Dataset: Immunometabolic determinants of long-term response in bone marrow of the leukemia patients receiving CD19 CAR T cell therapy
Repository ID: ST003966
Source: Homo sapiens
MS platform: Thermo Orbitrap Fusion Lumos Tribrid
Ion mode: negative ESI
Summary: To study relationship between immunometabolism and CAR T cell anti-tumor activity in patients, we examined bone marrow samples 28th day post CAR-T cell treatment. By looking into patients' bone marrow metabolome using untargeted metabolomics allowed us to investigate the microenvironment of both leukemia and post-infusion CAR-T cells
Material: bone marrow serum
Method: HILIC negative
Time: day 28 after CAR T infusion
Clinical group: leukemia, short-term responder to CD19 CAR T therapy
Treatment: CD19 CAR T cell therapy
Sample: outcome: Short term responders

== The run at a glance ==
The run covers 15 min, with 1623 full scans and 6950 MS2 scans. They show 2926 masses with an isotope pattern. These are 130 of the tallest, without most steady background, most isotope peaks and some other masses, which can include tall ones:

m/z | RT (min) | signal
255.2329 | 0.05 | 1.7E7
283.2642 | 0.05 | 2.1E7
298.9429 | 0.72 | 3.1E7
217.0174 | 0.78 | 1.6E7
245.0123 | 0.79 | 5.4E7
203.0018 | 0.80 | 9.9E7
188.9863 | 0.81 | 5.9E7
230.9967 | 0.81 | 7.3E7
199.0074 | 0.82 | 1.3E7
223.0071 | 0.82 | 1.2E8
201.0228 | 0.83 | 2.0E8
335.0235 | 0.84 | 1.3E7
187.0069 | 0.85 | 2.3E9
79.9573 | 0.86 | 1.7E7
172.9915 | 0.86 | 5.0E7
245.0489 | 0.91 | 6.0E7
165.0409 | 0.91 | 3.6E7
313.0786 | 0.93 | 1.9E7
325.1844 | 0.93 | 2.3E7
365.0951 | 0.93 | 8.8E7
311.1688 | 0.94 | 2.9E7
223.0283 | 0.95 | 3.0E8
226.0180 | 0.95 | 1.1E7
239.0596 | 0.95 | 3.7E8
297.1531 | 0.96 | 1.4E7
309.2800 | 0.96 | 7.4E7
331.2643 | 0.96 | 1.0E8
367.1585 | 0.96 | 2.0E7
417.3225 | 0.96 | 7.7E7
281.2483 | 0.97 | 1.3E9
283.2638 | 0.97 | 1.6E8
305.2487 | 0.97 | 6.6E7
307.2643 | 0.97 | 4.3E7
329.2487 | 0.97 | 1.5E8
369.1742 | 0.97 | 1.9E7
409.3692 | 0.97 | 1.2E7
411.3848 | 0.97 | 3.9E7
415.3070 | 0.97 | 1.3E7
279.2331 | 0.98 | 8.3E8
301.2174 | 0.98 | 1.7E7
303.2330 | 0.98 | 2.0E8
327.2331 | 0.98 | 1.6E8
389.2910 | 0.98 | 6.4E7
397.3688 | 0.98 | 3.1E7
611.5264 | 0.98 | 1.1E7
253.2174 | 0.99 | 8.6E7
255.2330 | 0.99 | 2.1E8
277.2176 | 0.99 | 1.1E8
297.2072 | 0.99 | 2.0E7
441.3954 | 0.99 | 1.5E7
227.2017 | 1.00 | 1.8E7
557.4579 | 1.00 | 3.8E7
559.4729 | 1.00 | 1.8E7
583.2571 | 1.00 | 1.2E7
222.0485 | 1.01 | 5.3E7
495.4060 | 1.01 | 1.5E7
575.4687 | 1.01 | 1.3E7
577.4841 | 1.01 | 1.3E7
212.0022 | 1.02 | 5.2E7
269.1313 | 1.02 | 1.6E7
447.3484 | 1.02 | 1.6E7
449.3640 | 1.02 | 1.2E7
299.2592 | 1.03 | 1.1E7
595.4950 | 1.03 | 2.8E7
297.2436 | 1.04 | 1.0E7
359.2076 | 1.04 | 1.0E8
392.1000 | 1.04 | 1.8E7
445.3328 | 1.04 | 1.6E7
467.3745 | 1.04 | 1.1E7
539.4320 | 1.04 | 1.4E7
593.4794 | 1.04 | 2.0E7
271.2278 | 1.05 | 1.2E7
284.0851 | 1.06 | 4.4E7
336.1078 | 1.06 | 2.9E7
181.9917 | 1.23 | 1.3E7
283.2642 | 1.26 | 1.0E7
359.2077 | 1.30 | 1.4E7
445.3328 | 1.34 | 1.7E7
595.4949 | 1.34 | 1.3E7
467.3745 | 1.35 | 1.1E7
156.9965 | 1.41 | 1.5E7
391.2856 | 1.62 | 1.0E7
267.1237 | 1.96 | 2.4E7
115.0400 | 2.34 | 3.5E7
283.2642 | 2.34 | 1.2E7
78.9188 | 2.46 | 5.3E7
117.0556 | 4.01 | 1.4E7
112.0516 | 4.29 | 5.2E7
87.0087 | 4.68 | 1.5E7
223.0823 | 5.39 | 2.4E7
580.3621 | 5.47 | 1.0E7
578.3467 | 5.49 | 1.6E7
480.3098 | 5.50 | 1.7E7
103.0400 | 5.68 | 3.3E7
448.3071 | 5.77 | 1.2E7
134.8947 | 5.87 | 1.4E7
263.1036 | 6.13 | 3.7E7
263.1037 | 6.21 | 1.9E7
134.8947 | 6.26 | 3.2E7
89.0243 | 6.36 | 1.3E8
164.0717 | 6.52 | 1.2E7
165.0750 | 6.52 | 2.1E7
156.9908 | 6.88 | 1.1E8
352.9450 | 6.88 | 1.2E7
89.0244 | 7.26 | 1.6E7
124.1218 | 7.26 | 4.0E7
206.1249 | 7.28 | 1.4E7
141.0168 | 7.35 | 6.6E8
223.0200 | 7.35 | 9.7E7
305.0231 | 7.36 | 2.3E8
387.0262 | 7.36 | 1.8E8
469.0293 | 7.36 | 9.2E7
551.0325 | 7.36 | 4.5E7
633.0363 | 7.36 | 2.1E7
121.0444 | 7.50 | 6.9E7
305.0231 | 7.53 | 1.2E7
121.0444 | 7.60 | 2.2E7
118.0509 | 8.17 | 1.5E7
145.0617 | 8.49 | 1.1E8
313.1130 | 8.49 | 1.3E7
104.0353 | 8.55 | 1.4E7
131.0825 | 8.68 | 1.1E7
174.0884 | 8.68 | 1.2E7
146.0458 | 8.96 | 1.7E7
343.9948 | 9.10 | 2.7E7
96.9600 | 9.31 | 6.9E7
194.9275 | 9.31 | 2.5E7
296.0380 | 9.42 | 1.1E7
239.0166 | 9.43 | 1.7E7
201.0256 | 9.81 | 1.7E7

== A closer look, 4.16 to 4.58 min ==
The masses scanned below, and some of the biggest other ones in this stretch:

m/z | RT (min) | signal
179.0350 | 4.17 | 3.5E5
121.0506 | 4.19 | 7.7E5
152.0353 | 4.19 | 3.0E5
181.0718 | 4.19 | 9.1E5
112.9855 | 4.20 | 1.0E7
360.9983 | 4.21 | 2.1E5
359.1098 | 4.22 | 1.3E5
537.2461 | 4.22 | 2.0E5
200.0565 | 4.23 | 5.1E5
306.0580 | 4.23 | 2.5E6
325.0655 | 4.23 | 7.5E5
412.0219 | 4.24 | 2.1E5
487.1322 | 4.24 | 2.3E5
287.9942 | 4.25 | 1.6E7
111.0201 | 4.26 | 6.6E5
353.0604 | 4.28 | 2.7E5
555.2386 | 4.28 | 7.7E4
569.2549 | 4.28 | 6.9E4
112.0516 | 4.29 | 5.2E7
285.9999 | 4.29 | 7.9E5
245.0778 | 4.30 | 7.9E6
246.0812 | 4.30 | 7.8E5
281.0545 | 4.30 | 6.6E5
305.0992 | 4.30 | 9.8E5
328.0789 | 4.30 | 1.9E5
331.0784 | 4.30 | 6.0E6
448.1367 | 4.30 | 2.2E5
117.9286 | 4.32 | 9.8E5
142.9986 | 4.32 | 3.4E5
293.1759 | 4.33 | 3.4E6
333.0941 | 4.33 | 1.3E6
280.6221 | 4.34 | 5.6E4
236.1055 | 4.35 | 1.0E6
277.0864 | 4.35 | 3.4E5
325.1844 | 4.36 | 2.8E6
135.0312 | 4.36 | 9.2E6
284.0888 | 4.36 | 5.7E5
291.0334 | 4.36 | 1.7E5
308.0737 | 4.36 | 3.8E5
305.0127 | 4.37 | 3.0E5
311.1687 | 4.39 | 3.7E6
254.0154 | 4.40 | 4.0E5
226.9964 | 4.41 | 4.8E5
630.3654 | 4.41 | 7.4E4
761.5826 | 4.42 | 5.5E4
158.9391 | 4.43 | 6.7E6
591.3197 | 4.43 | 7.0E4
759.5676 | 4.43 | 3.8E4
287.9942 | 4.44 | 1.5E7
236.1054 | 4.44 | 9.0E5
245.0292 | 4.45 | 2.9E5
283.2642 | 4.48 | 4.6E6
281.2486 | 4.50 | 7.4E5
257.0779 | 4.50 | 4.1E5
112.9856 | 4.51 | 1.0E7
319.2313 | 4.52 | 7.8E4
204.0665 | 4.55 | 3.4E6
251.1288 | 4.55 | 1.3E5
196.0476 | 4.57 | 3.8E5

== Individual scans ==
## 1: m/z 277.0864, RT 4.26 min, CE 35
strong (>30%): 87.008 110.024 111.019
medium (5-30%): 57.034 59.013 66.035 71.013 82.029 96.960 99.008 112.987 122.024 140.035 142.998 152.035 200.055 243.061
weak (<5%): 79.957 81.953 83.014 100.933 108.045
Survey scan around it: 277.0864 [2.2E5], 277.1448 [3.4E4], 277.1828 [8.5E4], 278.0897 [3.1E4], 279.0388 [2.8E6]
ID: Fragments with one fitting formula: 111.019 C4H3N2O2-, 110.024 C5H4NO2-, 99.008 C4H3O3-, 87.008 C3H3O3-, 82.029 C4H4NO-. Tentative formulas, best first: C10H17N2O5S-, score 0.72. The first would be C10H18N2O5S as [M-H]-. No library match.

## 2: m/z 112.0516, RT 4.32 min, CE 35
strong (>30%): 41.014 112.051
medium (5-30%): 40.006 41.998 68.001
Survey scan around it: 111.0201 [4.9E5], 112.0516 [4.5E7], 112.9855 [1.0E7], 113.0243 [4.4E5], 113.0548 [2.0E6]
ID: Likely Creatinine, CN1CC(=O)NC1=N (C4H7N3O, [M-H]-). Likely class: Carboxylic acids and derivatives.
Possible structures for C4H7N3O [M-H]- (probability):
Creatinine, CN1CC(=O)NC1=N 75%
2-amino-N-cyanopropanamide, CC(N)C(=O)NC#N 4%
something else 21%

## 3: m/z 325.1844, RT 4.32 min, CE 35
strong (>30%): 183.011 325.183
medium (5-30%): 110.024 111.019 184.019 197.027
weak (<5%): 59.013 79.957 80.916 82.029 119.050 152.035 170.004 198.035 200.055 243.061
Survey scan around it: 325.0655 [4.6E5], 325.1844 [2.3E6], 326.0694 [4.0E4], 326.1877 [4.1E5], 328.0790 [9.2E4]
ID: [M-H]- of C18H30O3S; a weak lead is 4-dodecan-6-ylbenzenesulfonic acid, CCCCCCC(CCCCC)c1ccc(S(=O)(=O)O)cc1 or something close to it. Likely class: Benzene and substituted derivatives.

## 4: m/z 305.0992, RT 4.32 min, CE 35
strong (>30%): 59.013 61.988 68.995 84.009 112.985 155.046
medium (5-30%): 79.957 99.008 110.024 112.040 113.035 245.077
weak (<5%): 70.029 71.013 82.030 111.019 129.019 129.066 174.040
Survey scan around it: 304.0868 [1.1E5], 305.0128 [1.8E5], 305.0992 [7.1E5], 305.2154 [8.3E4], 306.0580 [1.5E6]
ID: Neutral losses: C2H4O2 to 245.077. Ion formula probably C11H17N2O8-.

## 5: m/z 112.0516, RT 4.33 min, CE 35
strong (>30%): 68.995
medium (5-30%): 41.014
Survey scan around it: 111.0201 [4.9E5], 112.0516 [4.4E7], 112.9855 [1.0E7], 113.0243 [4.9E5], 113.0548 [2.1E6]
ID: C4H6N3O-; most likely C4H7N3O as [M-H]-. No structure assigned. Much of the strong signal is not assigned to this ion.

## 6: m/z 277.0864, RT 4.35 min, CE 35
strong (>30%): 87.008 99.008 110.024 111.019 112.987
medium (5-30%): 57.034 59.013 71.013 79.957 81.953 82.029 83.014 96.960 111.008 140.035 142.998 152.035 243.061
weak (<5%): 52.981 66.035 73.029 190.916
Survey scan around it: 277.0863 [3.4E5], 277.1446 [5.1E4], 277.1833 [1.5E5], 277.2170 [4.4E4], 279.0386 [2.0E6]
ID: C10H17N2O5S-; most likely C10H18N2O5S as [M-H]-. No structure assigned. A better scan would help confirm this.
Possible structures for C10H18N2O5S [M-H]- (probability):
O=C(CCCNC(=O)C1CC1)NCCS(=O)(=O)O (in silico) 6%
C=C(C)C(=O)NCCCC(=O)NCCS(=O)(=O)O (in silico) 4%
something else 90%

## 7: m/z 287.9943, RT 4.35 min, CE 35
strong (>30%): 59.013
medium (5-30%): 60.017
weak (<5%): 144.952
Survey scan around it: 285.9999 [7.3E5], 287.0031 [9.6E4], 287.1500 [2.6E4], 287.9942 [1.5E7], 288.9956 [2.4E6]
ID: Fragments with one fitting formula: 59.013 C2H3O2-. Tentative formulas, best first: C8H8N3O5P2-, score 0.42. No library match.

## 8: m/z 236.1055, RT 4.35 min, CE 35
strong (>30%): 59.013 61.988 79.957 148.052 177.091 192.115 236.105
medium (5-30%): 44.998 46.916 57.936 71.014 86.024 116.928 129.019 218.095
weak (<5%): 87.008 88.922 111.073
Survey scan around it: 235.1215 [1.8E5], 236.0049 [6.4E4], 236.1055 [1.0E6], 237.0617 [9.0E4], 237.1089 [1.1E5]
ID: Neutral losses: H2O to 218.095, CO2 to 192.115. Fragments with one fitting formula: 86.024 C3H4NO2-, 71.014 C3H3O2-, 59.013 C2H3O2-. Tentative formulas, best first: C9H19NO4P-, score 0.33. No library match.

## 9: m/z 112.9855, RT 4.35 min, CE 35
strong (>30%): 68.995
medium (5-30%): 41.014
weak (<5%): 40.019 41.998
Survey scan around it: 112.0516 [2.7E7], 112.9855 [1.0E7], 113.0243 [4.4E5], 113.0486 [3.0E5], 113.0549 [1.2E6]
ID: Neutral losses: CO2 to 68.995. [M-H]- of C2HF3O2; a weak lead is Trifluoroacetic acid, O=C(O)C(F)(F)F or something close to it. Likely class: Carboxylic acids and derivatives.
Possible structures for C2HF3O2 [M-H]- (probability):
Trifluoroacetic acid, O=C(O)C(F)(F)F 49%
something else 51%

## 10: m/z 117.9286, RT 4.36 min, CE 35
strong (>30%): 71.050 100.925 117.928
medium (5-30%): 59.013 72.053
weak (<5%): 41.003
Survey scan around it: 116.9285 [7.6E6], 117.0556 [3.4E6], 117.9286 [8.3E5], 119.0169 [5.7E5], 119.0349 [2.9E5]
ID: Formula: undetermined. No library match.

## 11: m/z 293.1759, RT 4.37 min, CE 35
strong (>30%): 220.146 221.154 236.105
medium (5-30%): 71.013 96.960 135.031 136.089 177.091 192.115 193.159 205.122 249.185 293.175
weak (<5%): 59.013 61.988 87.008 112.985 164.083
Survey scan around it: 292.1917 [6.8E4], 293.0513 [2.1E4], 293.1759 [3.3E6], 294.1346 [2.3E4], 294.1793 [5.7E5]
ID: [M-H]- of C17H26O4; best candidate, uncertain: CC(C)(C)C1=CC(O)(CCC(=O)O)C=C(C(C)(C)C)C1=O. Likely class: Prenol lipids.
Possible structures for C17H26O4 [M-H]- (probability):
CC(C)(C)C1=CC(O)(CCC(=O)O)C=C(C(C)(C)C)C1=O 52%
2-(3,5-ditert-butyl-4-hydroxyphenoxy)propanoic acid, CC(Oc1cc(C(C)(C)C)c(O)c(C(C)(C)C)c1)C(=O)O 14%
something else 34%

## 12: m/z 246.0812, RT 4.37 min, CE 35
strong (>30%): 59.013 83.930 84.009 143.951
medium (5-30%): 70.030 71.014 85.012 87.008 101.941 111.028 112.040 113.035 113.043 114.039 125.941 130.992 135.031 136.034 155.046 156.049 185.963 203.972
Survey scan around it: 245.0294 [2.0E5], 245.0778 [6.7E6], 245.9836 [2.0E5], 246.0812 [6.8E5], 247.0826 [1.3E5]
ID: C9H13N2O6-; most likely C9H14N2O6 as [M-H]-. No structure assigned. The selected precursor is its M+1 isotope peak.

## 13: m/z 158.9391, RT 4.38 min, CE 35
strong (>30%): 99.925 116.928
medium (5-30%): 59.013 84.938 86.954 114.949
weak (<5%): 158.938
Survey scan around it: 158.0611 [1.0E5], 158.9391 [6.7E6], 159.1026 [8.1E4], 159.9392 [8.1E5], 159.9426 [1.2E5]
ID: Reads as inorganic or metal-containing ion.

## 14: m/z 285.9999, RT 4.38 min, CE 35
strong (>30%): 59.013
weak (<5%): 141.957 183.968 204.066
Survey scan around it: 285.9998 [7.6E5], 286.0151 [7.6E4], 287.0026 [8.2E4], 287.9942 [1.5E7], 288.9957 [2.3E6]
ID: Fragments with one fitting formula: 59.013 C2H3O2-. Tentative formulas, best first: C6H10ClN3O6P-, score 0.13; C7H10Cl2N3O5-, score 0.09; C5H10N3O7P2-, score 0.08. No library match.

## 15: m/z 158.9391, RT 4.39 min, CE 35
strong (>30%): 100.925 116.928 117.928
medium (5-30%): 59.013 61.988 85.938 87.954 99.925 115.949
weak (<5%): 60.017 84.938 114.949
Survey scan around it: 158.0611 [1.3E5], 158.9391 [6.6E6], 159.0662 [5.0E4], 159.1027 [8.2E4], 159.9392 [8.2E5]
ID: Reads as inorganic or metal-containing ion.

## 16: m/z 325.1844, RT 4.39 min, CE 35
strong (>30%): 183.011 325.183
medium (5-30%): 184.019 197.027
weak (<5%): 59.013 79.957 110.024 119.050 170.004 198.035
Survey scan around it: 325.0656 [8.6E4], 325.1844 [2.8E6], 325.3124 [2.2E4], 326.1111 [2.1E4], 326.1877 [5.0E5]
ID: [M-H]- of C18H30O3S; a weak lead is 4-dodecan-6-ylbenzenesulfonic acid, CCCCCCC(CCCCC)c1ccc(S(=O)(=O)O)cc1 or something close to it. Likely class: Benzene and substituted derivatives.

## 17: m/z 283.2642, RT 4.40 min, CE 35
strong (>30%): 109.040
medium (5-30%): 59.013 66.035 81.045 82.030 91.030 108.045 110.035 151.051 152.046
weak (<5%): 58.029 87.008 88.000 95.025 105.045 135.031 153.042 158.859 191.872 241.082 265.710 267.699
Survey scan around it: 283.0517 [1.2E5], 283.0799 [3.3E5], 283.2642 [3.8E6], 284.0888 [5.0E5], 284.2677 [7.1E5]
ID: Composition C18H35O2-; not identified further. Much of the strong signal is not assigned to this ion.

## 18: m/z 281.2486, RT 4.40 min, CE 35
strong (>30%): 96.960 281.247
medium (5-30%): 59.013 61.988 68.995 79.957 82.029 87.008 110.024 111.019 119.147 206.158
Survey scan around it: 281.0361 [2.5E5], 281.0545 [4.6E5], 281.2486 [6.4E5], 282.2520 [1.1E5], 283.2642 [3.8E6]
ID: Ion formula probably C18H33O2-. The spectrum may be mixed.

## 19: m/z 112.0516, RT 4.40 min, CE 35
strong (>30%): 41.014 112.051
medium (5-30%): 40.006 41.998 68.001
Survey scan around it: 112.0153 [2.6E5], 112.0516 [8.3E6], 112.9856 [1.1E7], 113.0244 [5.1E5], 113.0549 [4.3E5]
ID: Likely Creatinine, CN1CC(=O)NC1=N (C4H7N3O, [M-H]-). Likely class: Carboxylic acids and derivatives.
Possible structures for C4H7N3O [M-H]- (probability):
Creatinine, CN1CC(=O)NC1=N 75%
2-amino-N-cyanopropanamide, CC(N)C(=O)NC#N 4%
something else 21%

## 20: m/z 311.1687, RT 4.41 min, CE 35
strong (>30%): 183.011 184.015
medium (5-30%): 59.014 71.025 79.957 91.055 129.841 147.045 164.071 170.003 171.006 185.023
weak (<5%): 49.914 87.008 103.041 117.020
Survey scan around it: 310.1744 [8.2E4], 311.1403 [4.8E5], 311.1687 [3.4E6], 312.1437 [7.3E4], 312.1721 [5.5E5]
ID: C17H27O3S-; most likely C17H28O3S as [M-H]-. No structure assigned. Likely class: Benzene and substituted derivatives. A better scan would help confirm this.
Possible structures for C17H28O3S [M-H]- (probability):
4-undecan-3-ylbenzenesulfonic acid, CCCCCCCCC(CC)c1ccc(S(=O)(=O)O)cc1 12%
4-undecan-6-ylbenzenesulfonic acid, CCCCCC(CCCCC)c1ccc(S(=O)(=O)O)cc1 10%
C11-LAS, CCCCCCC(CCCC)c1ccc(S(=O)(=O)O)cc1 6%
4-undecan-2-ylbenzenesulfonic acid, CCCCCCCCCC(C)c1ccc(S(=O)(=O)O)cc1 6%
something else 66%

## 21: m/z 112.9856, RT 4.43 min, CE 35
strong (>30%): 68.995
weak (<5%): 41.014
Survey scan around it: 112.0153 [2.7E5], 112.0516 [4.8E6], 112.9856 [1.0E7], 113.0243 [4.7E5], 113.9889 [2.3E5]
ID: Neutral losses: CO2 to 68.995. [M-H]- of C2HF3O2; a weak lead is Trifluoroacetic acid, O=C(O)C(F)(F)F or something close to it. Likely class: Carboxylic acids and derivatives.
Possible structures for C2HF3O2 [M-H]- (probability):
Trifluoroacetic acid, O=C(O)C(F)(F)F 49%
something else 51%

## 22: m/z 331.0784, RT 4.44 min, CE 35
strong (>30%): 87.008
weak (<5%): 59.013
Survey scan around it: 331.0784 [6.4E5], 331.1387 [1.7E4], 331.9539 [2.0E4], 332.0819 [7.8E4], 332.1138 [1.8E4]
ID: Ion formula probably C12H15N2O9-.

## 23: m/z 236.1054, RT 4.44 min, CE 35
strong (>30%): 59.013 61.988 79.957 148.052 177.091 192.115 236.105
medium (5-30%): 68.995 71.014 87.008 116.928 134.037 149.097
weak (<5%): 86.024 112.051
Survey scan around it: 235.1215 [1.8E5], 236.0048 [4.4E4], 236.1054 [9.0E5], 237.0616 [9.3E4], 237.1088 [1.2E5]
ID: Neutral losses: CO2 to 192.115. Fragments with one fitting formula: 87.008 C3H3O3-, 71.014 C3H3O2-, 59.013 C2H3O2-. Tentative formulas, best first: C9H19NO4P-, score 0.15. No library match.

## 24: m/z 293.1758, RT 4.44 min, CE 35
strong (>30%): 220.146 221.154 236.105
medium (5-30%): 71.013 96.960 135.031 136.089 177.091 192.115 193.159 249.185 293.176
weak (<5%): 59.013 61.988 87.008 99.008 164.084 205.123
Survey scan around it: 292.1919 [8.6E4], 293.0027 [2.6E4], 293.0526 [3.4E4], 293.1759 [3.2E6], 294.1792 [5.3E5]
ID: Likely CC(C)(C)C1=CC(O)(CCC(=O)O)C=C(C(C)(C)C)C1=O or a close isomer (C17H26O4, [M-H]-). Likely class: Prenol lipids.
Possible structures for C17H26O4 [M-H]- (probability):
CC(C)(C)C1=CC(O)(CCC(=O)O)C=C(C(C)(C)C)C1=O 48%
something else 52%

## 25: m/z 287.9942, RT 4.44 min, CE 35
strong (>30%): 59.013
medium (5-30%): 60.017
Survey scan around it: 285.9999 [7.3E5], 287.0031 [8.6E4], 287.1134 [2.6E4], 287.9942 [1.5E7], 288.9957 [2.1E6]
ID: Fragments with one fitting formula: 59.013 C2H3O2-. Tentative formulas, best first: C8H8N3O5P2-, score 0.16. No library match.

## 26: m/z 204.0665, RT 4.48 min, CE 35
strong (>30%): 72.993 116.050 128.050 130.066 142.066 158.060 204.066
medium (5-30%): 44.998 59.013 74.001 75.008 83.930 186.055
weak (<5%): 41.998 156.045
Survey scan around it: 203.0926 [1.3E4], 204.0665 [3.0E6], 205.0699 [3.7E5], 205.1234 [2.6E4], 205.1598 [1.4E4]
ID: Putatively Indolelactic acid (C11H11NO3, [M-H]-): O=C(O)C(O)Cc1c[nH]c2ccccc12

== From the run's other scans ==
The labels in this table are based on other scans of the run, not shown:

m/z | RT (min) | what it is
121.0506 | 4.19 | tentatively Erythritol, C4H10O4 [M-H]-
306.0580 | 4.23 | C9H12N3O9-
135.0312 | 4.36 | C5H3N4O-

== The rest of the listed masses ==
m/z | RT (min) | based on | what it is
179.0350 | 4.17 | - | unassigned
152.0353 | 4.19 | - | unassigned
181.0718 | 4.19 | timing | probably [M+CH3COO]- of the molecule that gives 121.0506 (tentatively Erythritol)
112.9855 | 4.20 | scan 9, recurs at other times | tentatively Trifluoroacetic acid or an isomer, C2HF3O2 [M-H]-, usually a lab contaminant (perhaps background, or a peak's tail)
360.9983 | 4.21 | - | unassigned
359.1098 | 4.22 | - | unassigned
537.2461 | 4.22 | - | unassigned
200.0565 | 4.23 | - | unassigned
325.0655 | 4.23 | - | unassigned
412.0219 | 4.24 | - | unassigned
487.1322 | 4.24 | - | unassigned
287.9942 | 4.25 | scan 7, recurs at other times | unassigned (perhaps background, or a peak's tail)
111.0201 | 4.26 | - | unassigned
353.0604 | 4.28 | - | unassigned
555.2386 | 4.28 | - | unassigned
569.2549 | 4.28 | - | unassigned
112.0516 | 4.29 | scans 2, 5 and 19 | likely Creatinine, C4H7N3O [M-H]-
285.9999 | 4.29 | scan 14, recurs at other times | unassigned (perhaps background, or a peak's tail)
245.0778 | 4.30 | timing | probably [M-H]- of the molecule that gives 305.0992 (tentatively C9H14N2O6)
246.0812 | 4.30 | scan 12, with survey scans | probably an isotope peak of 245.0778
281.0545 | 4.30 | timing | probably [M+Cl]- of the molecule that gives 305.0992 (tentatively C9H14N2O6)
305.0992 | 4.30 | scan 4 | tentatively C11H17N2O8-, which with 245.0778, 281.0545 and 308.0737 fits [M+CH3COO]- of C9H14N2O6
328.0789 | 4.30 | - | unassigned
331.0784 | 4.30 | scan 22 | tentatively C12H15N2O9-
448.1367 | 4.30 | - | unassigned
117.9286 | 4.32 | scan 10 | unassigned
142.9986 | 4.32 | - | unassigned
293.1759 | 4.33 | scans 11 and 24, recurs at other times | likely CC(C)(C)C1=CC(O)(CCC(=O)O)C=C(C(C)(C)C)C1=O or an isomer, C17H26O4 [M-H]-, usually a lab contaminant (perhaps background, or a peak's tail)
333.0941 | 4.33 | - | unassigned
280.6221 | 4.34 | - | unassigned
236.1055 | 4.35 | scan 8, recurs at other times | unassigned (perhaps background, or a peak's tail)
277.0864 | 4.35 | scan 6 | probably C10H18N2O5S [M-H]-
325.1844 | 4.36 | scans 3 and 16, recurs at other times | tentatively 4-dodecan-6-ylbenzenesulfonic acid or an isomer, C18H30O3S [M-H]-, usually a lab contaminant (perhaps background, or a peak's tail)
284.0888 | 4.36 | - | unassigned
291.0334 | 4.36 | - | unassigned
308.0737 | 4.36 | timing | probably [M+NO3]- of the molecule that gives 305.0992 (tentatively C9H14N2O6)
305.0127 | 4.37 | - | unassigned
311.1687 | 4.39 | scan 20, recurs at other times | probably C17H28O3S [M-H]- (perhaps background, or a peak's tail)
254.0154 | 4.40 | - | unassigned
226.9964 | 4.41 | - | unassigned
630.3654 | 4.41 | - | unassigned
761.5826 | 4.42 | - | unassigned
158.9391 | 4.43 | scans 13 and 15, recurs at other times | probably an inorganic or metal-containing ion (perhaps background, or a peak's tail)
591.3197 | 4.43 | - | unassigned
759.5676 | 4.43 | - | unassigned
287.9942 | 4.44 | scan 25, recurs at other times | unassigned (perhaps background, or a peak's tail)
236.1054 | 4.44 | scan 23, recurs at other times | unassigned (perhaps background, or a peak's tail)
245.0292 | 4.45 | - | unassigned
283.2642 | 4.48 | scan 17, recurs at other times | probably C18H35O2- (the spectrum may be mixed) (perhaps background, or a peak's tail)
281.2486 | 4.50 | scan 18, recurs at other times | tentatively C18H33O2- (the spectrum may be mixed) (perhaps background, or a peak's tail)
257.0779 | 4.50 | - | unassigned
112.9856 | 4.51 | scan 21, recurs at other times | tentatively Trifluoroacetic acid or an isomer, C2HF3O2 [M-H]-, usually a lab contaminant (perhaps background, or a peak's tail)
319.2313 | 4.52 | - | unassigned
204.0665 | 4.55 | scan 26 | putatively Indolelactic acid, C11H11NO3 [M-H]-
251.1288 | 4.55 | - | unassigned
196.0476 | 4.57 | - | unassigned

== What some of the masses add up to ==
- At 4.19 min, 2 masses probably come from one molecule, tentatively Erythritol (C4H10O4): 121.0506 [M-H]- and 181.0718 [M+CH3COO]-.
- At 4.30 min, 4 masses probably come from one molecule, C9H14N2O6: 305.0992 [M+CH3COO]-, 245.0778 [M-H]-, 281.0545 [M+Cl]- and 308.0737 [M+NO3]-.